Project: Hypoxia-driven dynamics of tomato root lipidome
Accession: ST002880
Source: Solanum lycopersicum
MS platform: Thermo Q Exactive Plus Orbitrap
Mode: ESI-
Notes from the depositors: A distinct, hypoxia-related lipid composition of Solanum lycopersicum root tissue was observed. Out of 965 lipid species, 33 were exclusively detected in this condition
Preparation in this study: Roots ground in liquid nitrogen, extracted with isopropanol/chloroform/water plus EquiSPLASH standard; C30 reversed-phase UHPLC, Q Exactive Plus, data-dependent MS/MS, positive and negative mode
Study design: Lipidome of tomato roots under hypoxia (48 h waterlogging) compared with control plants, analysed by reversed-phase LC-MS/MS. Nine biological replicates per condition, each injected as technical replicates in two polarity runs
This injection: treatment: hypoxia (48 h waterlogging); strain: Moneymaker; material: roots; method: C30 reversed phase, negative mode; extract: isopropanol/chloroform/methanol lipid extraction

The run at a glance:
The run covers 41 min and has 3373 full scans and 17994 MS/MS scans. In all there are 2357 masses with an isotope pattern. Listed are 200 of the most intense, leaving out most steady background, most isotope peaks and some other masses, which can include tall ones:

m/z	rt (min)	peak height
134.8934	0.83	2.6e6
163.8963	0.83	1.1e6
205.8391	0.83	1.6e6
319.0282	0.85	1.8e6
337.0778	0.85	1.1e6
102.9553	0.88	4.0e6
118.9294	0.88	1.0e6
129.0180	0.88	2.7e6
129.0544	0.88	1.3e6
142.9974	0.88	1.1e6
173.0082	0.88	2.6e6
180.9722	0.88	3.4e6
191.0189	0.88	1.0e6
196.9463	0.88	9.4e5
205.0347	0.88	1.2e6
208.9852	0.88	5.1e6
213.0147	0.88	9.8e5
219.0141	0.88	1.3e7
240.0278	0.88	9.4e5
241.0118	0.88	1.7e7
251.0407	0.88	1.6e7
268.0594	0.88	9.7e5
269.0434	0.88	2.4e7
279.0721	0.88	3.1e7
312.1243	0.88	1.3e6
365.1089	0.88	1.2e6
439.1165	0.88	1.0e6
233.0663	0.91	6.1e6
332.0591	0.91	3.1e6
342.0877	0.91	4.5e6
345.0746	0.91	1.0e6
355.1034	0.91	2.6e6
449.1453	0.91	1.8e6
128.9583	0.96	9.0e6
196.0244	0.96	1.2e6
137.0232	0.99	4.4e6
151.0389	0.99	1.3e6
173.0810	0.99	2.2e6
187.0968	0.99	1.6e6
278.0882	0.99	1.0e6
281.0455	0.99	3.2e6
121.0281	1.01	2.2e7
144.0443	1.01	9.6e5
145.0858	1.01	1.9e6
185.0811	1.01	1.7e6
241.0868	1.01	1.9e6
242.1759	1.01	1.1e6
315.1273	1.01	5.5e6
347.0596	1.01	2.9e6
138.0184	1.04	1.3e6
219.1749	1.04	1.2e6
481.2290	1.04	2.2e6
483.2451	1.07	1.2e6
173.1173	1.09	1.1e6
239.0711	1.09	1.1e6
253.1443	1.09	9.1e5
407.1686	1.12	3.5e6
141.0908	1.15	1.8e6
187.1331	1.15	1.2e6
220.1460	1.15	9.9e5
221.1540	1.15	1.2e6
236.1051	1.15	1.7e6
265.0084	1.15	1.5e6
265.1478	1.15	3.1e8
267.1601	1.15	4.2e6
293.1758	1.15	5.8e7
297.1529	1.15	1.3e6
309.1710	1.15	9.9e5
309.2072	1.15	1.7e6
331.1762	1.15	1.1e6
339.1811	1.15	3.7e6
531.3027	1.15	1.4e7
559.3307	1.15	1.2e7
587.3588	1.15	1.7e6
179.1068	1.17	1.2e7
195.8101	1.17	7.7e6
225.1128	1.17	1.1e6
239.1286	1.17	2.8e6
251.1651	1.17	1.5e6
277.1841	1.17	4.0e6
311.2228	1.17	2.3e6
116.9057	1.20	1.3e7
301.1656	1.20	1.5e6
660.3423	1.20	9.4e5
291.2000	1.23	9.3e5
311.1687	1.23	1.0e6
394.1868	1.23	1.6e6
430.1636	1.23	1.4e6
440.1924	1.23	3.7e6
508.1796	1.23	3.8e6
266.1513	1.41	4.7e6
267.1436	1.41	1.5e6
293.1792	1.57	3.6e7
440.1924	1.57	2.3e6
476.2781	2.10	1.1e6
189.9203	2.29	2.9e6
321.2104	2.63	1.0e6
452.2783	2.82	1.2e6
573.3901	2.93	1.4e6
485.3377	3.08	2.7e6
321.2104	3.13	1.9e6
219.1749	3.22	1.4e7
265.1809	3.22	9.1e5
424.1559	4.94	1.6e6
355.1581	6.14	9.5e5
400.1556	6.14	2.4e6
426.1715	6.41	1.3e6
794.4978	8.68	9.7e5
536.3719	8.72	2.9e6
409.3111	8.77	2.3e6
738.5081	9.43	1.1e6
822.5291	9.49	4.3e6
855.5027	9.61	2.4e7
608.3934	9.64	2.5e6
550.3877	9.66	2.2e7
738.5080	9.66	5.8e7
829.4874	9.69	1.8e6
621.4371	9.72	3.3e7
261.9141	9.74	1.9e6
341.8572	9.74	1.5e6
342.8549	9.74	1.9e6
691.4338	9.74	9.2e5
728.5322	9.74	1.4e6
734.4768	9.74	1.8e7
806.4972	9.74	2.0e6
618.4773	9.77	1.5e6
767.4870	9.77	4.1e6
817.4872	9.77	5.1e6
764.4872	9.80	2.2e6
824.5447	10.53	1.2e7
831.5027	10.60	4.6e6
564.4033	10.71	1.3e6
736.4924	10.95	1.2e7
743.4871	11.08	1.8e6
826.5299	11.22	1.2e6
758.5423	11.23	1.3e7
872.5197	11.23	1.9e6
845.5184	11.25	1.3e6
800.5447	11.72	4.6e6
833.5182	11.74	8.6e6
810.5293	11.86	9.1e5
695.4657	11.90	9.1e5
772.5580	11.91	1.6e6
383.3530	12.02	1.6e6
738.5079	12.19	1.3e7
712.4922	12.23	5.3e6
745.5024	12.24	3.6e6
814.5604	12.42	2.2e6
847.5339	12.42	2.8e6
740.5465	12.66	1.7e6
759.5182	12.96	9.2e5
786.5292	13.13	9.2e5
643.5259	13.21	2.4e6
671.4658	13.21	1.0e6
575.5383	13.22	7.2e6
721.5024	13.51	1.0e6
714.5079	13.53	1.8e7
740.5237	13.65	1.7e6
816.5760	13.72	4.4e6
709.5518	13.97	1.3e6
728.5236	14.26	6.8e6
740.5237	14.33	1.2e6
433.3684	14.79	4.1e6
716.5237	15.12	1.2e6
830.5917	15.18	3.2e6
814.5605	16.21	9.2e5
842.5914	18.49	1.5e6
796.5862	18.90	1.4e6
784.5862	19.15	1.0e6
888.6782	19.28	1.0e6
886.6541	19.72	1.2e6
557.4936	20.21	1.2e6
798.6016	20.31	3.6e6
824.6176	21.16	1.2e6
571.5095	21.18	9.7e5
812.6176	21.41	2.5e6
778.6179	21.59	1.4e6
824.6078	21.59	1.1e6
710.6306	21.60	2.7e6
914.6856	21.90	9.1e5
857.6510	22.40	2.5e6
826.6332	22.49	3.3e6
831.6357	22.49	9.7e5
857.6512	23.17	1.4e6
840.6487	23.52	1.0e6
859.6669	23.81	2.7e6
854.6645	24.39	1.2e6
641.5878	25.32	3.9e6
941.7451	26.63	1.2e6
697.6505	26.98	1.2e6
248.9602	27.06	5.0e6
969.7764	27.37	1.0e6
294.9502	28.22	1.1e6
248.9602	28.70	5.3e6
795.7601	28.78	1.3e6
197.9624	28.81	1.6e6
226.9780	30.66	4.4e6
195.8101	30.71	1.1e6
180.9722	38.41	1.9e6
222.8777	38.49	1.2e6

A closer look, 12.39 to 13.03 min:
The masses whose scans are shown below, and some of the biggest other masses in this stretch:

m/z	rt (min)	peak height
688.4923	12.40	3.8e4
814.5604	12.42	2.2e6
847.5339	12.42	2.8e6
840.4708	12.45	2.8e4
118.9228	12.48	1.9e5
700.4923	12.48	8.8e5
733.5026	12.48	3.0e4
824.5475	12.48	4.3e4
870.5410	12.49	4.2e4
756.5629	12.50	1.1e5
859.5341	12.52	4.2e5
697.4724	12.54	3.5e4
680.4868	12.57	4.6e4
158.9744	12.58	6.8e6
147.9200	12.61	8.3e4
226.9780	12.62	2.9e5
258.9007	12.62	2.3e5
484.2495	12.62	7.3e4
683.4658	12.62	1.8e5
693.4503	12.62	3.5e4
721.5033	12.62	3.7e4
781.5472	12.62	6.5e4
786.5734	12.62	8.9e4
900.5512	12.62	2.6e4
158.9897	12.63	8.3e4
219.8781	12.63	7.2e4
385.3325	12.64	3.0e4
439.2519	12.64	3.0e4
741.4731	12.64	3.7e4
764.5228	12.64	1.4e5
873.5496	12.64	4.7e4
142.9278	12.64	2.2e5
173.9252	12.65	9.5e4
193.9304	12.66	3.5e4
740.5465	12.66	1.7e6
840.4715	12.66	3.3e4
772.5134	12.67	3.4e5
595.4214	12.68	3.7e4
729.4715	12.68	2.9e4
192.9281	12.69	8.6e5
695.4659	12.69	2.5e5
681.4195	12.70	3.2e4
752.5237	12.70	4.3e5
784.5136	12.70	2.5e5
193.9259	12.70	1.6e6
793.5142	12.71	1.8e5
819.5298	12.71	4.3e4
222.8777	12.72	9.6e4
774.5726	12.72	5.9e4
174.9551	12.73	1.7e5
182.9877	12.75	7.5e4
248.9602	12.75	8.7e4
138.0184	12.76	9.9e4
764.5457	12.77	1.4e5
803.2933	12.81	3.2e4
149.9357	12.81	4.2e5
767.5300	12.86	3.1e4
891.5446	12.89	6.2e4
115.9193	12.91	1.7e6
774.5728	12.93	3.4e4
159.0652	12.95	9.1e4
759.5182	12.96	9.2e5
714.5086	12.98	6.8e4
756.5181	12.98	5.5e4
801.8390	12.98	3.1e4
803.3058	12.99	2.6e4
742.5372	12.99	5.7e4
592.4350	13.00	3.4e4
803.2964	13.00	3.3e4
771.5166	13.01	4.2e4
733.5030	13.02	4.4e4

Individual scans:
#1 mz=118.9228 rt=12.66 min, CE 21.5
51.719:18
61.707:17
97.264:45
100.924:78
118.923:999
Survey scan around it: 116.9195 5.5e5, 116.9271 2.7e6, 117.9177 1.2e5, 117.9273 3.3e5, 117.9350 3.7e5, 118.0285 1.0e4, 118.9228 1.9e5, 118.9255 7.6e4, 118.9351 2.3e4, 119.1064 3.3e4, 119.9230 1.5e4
Reads as inorganic or metal-containing ion. This scan alone may not settle the call. Estimated probability 0.78.

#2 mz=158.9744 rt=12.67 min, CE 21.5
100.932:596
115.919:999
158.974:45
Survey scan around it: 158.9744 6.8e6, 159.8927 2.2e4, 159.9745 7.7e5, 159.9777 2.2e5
Reads as inorganic or metal-containing ion. Estimated probability 0.80.

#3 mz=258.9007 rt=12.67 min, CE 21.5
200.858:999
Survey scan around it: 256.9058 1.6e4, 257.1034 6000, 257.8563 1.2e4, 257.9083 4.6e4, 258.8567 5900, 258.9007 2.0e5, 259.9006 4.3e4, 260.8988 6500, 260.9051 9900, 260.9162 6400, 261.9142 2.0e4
Reads as inorganic or metal-containing ion. Estimated probability 0.65.

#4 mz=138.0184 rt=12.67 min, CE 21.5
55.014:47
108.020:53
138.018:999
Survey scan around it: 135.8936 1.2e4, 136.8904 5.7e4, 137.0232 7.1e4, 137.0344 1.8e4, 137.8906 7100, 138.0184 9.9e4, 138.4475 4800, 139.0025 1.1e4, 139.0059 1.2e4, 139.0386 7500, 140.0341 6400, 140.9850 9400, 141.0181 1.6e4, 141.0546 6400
Reads as inorganic or metal-containing ion. This scan alone may not settle the call. Estimated probability 0.78.

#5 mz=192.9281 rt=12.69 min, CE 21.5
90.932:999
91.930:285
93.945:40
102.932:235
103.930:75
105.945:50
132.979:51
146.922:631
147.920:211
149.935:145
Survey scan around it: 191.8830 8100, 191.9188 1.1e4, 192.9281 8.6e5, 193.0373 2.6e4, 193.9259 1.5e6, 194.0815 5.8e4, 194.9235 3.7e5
Reads as inorganic or metal-containing ion. Estimated probability 0.80.

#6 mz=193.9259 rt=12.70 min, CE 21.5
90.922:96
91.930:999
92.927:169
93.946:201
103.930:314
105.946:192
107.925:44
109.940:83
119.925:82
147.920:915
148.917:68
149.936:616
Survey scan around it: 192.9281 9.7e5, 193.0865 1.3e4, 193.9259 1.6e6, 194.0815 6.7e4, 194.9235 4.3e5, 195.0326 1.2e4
Reads as inorganic or metal-containing ion. Estimated probability 0.80.

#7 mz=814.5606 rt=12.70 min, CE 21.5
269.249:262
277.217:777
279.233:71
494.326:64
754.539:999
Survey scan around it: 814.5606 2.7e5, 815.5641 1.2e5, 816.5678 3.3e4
PC 17:0_18:3, C43H80NO8P, [M+HCOO]-; phosphatidylcholine by its class-specific fragments.
Fragment ions:
269.249 = C17H33O2-
277.217 = C18H29O2-
279.233 = C18H31O2-
754.539 = C42H77NO8P- (loss of C2H4O2)

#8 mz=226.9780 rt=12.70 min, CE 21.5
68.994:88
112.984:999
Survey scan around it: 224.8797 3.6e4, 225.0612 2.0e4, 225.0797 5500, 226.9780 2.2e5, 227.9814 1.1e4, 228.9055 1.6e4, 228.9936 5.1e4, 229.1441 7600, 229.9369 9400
Reads as inorganic or metal-containing ion. Estimated probability 0.65.

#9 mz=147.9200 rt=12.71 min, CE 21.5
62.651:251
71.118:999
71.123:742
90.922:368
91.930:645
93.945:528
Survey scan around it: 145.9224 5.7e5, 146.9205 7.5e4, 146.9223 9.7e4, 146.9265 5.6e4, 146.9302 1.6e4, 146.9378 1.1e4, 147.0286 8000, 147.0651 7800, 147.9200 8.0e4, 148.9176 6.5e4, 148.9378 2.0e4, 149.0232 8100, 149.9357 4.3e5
Reads as inorganic or metal-containing ion. This scan alone may not settle the call. Estimated probability 0.78.

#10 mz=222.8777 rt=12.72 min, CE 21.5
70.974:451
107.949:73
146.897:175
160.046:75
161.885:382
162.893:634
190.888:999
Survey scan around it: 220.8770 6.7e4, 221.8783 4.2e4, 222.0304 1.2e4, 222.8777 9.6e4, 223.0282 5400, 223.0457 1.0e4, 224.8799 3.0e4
Reads as inorganic or metal-containing ion. Estimated probability 0.80.

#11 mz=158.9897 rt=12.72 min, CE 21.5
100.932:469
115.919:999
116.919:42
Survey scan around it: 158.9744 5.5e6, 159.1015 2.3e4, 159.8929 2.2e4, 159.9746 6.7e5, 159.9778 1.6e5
Reads as inorganic or metal-containing ion. Estimated probability 0.80. The spectrum may be mixed.

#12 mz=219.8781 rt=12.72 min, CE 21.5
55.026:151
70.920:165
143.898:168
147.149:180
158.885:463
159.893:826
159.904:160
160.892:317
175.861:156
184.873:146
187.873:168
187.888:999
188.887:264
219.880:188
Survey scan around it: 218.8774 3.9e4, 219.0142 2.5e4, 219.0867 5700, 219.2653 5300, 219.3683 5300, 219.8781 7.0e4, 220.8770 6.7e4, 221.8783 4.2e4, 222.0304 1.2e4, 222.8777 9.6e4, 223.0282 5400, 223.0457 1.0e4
Reads as inorganic or metal-containing ion. Estimated probability 0.80.

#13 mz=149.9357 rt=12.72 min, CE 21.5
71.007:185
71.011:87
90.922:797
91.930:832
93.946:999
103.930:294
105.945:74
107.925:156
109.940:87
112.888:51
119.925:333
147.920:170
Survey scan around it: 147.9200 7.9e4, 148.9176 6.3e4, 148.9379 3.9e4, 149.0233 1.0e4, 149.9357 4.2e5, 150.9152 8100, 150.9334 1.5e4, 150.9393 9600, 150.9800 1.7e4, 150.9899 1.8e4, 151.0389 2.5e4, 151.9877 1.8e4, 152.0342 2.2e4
Reads as inorganic or metal-containing ion. Estimated probability 0.80.

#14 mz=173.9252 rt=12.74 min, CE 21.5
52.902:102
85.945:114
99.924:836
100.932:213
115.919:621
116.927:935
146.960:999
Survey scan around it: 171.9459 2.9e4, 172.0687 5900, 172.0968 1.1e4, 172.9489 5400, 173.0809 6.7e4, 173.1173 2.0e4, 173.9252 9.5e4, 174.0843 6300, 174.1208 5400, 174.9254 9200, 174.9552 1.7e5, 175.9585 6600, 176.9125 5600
Reads as inorganic or metal-containing ion. Estimated probability 0.80.

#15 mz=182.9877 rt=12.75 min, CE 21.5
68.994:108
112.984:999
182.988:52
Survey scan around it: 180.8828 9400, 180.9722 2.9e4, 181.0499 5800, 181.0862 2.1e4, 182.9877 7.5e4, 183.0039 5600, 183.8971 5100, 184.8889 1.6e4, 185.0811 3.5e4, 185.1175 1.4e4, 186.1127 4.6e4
Reads as inorganic or metal-containing ion. This scan alone may not settle the call. Estimated probability 0.78.

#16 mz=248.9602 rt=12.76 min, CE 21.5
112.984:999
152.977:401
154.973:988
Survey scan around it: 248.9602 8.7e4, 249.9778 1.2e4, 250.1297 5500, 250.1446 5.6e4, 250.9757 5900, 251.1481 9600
Reads as inorganic or metal-containing ion. Estimated probability 0.80.

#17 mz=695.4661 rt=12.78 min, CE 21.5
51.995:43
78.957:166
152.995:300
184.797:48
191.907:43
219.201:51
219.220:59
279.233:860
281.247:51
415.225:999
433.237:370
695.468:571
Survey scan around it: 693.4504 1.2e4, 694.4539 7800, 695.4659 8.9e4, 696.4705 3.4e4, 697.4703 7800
Level 3: PA 18:2_18:2 | C39H69O8P | [M-H]-.
Fragment ions:
279.233 = C18H31O2-
415.225 = C21H36O6P-
433.237 = C21H38O7P-
695.468 = C39H68O8P- (precursor)

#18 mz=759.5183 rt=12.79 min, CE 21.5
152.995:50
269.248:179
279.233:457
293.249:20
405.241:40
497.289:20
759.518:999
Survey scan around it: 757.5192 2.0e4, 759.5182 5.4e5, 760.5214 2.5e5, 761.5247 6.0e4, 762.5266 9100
PG 17:0_18:2, C41H77O10P, [M-H]-; phosphatidylglycerol (or its isomer BMP) by its class-specific fragments. Chain lengths come from the fragments; sn-positions and double-bond positions are open.
Fragment ions:
152.995 = C3H6O5P-
269.248 = C17H33O2-
279.233 = C18H31O2-
293.249 = C19H33O2-
405.241 = C20H38O6P-
497.289 = C23H46O9P-
759.518 = C41H76O10P- (precursor)

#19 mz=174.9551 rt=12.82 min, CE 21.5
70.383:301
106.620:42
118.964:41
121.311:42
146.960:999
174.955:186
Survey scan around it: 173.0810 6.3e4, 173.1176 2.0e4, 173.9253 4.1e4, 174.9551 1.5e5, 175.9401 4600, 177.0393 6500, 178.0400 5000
Reads as calcium adduct ion (CaC3H3O6-). Estimated probability 0.89.

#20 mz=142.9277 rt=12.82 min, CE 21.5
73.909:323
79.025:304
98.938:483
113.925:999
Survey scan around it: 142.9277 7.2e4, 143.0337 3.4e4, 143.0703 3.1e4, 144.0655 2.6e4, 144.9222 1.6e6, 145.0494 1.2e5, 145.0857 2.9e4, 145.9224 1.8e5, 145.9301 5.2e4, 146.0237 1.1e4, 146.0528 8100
Reads as inorganic or metal-containing ion. Estimated probability 0.65.

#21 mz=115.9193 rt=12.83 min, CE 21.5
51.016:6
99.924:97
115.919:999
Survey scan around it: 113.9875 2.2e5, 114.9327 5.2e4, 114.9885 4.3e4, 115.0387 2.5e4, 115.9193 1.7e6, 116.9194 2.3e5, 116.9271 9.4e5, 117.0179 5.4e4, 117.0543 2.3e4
Reads as inorganic or metal-containing ion. This scan alone may not settle the call. Estimated probability 0.78.

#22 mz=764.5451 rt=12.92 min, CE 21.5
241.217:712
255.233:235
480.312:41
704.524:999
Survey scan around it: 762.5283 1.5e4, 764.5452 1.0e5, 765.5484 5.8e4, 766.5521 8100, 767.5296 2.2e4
Level 3: PC 15:0_16:0 | C39H78NO8P | [M+HCOO]-.
Fragment ions:
241.217 = C15H29O2-
255.233 = C16H31O2-
704.524 = C38H75NO8P- (loss of C2H4O2)

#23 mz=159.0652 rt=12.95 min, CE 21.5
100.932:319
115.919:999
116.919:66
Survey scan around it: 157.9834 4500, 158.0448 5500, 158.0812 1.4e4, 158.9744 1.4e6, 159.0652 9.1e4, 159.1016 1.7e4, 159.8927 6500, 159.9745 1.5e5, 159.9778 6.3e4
Reads as inorganic or metal-containing ion. Estimated probability 0.80. The spectrum may be mixed.

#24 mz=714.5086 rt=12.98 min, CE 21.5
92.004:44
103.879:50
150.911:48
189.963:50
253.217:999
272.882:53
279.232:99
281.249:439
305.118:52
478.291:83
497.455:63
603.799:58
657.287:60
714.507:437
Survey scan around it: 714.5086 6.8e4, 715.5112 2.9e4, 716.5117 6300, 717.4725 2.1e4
C39H73NO8P-; most likely C39H74NO8P as [M-H]-. No structure assigned. Estimated probability 0.96. Class: Glycerophospholipids.
Fragment ions:
253.217 = C16H29O2-
281.249 = C18H33O2-
305.118 = C20H17O3-
714.507 = C39H73NO8P- (precursor)

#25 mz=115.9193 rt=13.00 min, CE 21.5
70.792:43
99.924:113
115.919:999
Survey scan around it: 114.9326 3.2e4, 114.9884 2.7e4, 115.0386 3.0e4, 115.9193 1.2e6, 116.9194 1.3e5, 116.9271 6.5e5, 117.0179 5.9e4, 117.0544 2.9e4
Reads as inorganic or metal-containing ion. This scan alone may not settle the call. Estimated probability 0.78.

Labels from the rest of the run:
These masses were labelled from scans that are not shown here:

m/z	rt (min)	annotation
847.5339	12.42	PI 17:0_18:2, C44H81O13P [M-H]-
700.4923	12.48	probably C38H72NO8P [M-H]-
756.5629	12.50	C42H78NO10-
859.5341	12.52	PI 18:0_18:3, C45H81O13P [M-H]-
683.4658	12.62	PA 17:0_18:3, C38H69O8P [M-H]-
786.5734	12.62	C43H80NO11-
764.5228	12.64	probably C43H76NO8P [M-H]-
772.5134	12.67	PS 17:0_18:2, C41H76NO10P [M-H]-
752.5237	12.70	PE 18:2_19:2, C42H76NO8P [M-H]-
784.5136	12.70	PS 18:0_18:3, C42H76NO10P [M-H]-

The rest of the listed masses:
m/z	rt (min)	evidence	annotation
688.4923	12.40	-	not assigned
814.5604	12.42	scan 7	PC 17:0_18:3, C43H80NO8P [M+HCOO]-
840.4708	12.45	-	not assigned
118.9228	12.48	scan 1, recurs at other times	probably an inorganic or metal-containing ion (perhaps background, or a peak's tail)
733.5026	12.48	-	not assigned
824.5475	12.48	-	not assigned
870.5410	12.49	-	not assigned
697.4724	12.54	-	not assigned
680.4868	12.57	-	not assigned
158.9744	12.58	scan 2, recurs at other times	probably an inorganic or metal-containing ion (perhaps background, or a peak's tail)
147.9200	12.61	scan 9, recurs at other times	probably an inorganic or metal-containing ion (perhaps background, or a peak's tail)
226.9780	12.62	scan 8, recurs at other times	probably an inorganic or metal-containing ion (perhaps background, or a peak's tail)
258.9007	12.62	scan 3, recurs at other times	probably an inorganic or metal-containing ion (perhaps background, or a peak's tail)
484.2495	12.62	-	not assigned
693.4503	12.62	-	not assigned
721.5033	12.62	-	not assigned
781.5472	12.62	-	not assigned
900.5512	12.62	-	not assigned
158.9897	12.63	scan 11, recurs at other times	probably an inorganic or metal-containing ion (perhaps background, or a peak's tail)
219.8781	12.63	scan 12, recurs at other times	probably an inorganic or metal-containing ion (perhaps background, or a peak's tail)
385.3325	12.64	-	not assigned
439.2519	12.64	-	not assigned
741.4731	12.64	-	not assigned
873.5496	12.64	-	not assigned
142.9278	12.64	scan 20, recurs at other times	probably an inorganic or metal-containing ion (perhaps background, or a peak's tail)
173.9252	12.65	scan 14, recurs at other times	probably an inorganic or metal-containing ion (perhaps background, or a peak's tail)
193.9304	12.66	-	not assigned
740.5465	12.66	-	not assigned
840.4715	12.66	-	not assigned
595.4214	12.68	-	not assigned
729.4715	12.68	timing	probably [M+HCOO]- of the molecule that gives 683.4658 (PA 17:0_18:3)
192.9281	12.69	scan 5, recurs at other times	probably an inorganic or metal-containing ion (perhaps background, or a peak's tail)
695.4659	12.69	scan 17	PA 18:2_18:2, C39H69O8P [M-H]-
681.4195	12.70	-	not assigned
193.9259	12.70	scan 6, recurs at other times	probably an inorganic or metal-containing ion (perhaps background, or a peak's tail)
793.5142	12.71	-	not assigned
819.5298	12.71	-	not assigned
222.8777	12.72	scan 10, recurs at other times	probably an inorganic or metal-containing ion (perhaps background, or a peak's tail)
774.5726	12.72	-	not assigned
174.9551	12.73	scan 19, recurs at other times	probably a calcium adduct ion (perhaps background, or a peak's tail)
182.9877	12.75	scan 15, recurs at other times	probably an inorganic or metal-containing ion (perhaps background, or a peak's tail)
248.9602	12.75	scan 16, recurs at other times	probably an inorganic or metal-containing ion (perhaps background, or a peak's tail)
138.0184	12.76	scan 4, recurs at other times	probably an inorganic or metal-containing ion (perhaps background, or a peak's tail)
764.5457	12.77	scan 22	PC 15:0_16:0, C39H78NO8P [M+HCOO]-
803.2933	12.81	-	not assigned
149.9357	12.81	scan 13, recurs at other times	probably an inorganic or metal-containing ion (perhaps background, or a peak's tail)
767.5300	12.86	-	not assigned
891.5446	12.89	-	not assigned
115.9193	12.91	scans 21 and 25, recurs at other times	probably an inorganic or metal-containing ion (perhaps background, or a peak's tail)
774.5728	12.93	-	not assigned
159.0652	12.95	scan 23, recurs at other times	probably an inorganic or metal-containing ion (perhaps background, or a peak's tail)
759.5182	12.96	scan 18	PG 17:0_18:2 or its isomer BMP, C41H77O10P [M-H]-
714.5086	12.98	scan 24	probably C39H74NO8P [M-H]-
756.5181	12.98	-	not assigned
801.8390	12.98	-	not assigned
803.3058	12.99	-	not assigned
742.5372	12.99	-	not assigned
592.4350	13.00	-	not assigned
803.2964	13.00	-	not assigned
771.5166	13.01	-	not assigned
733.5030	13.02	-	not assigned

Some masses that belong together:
- At 12.62 min, 2 masses probably come from one molecule, PA 17:0_18:3 (C38H69O8P): 683.4658 [M-H]- and 729.4715 [M+HCOO]-.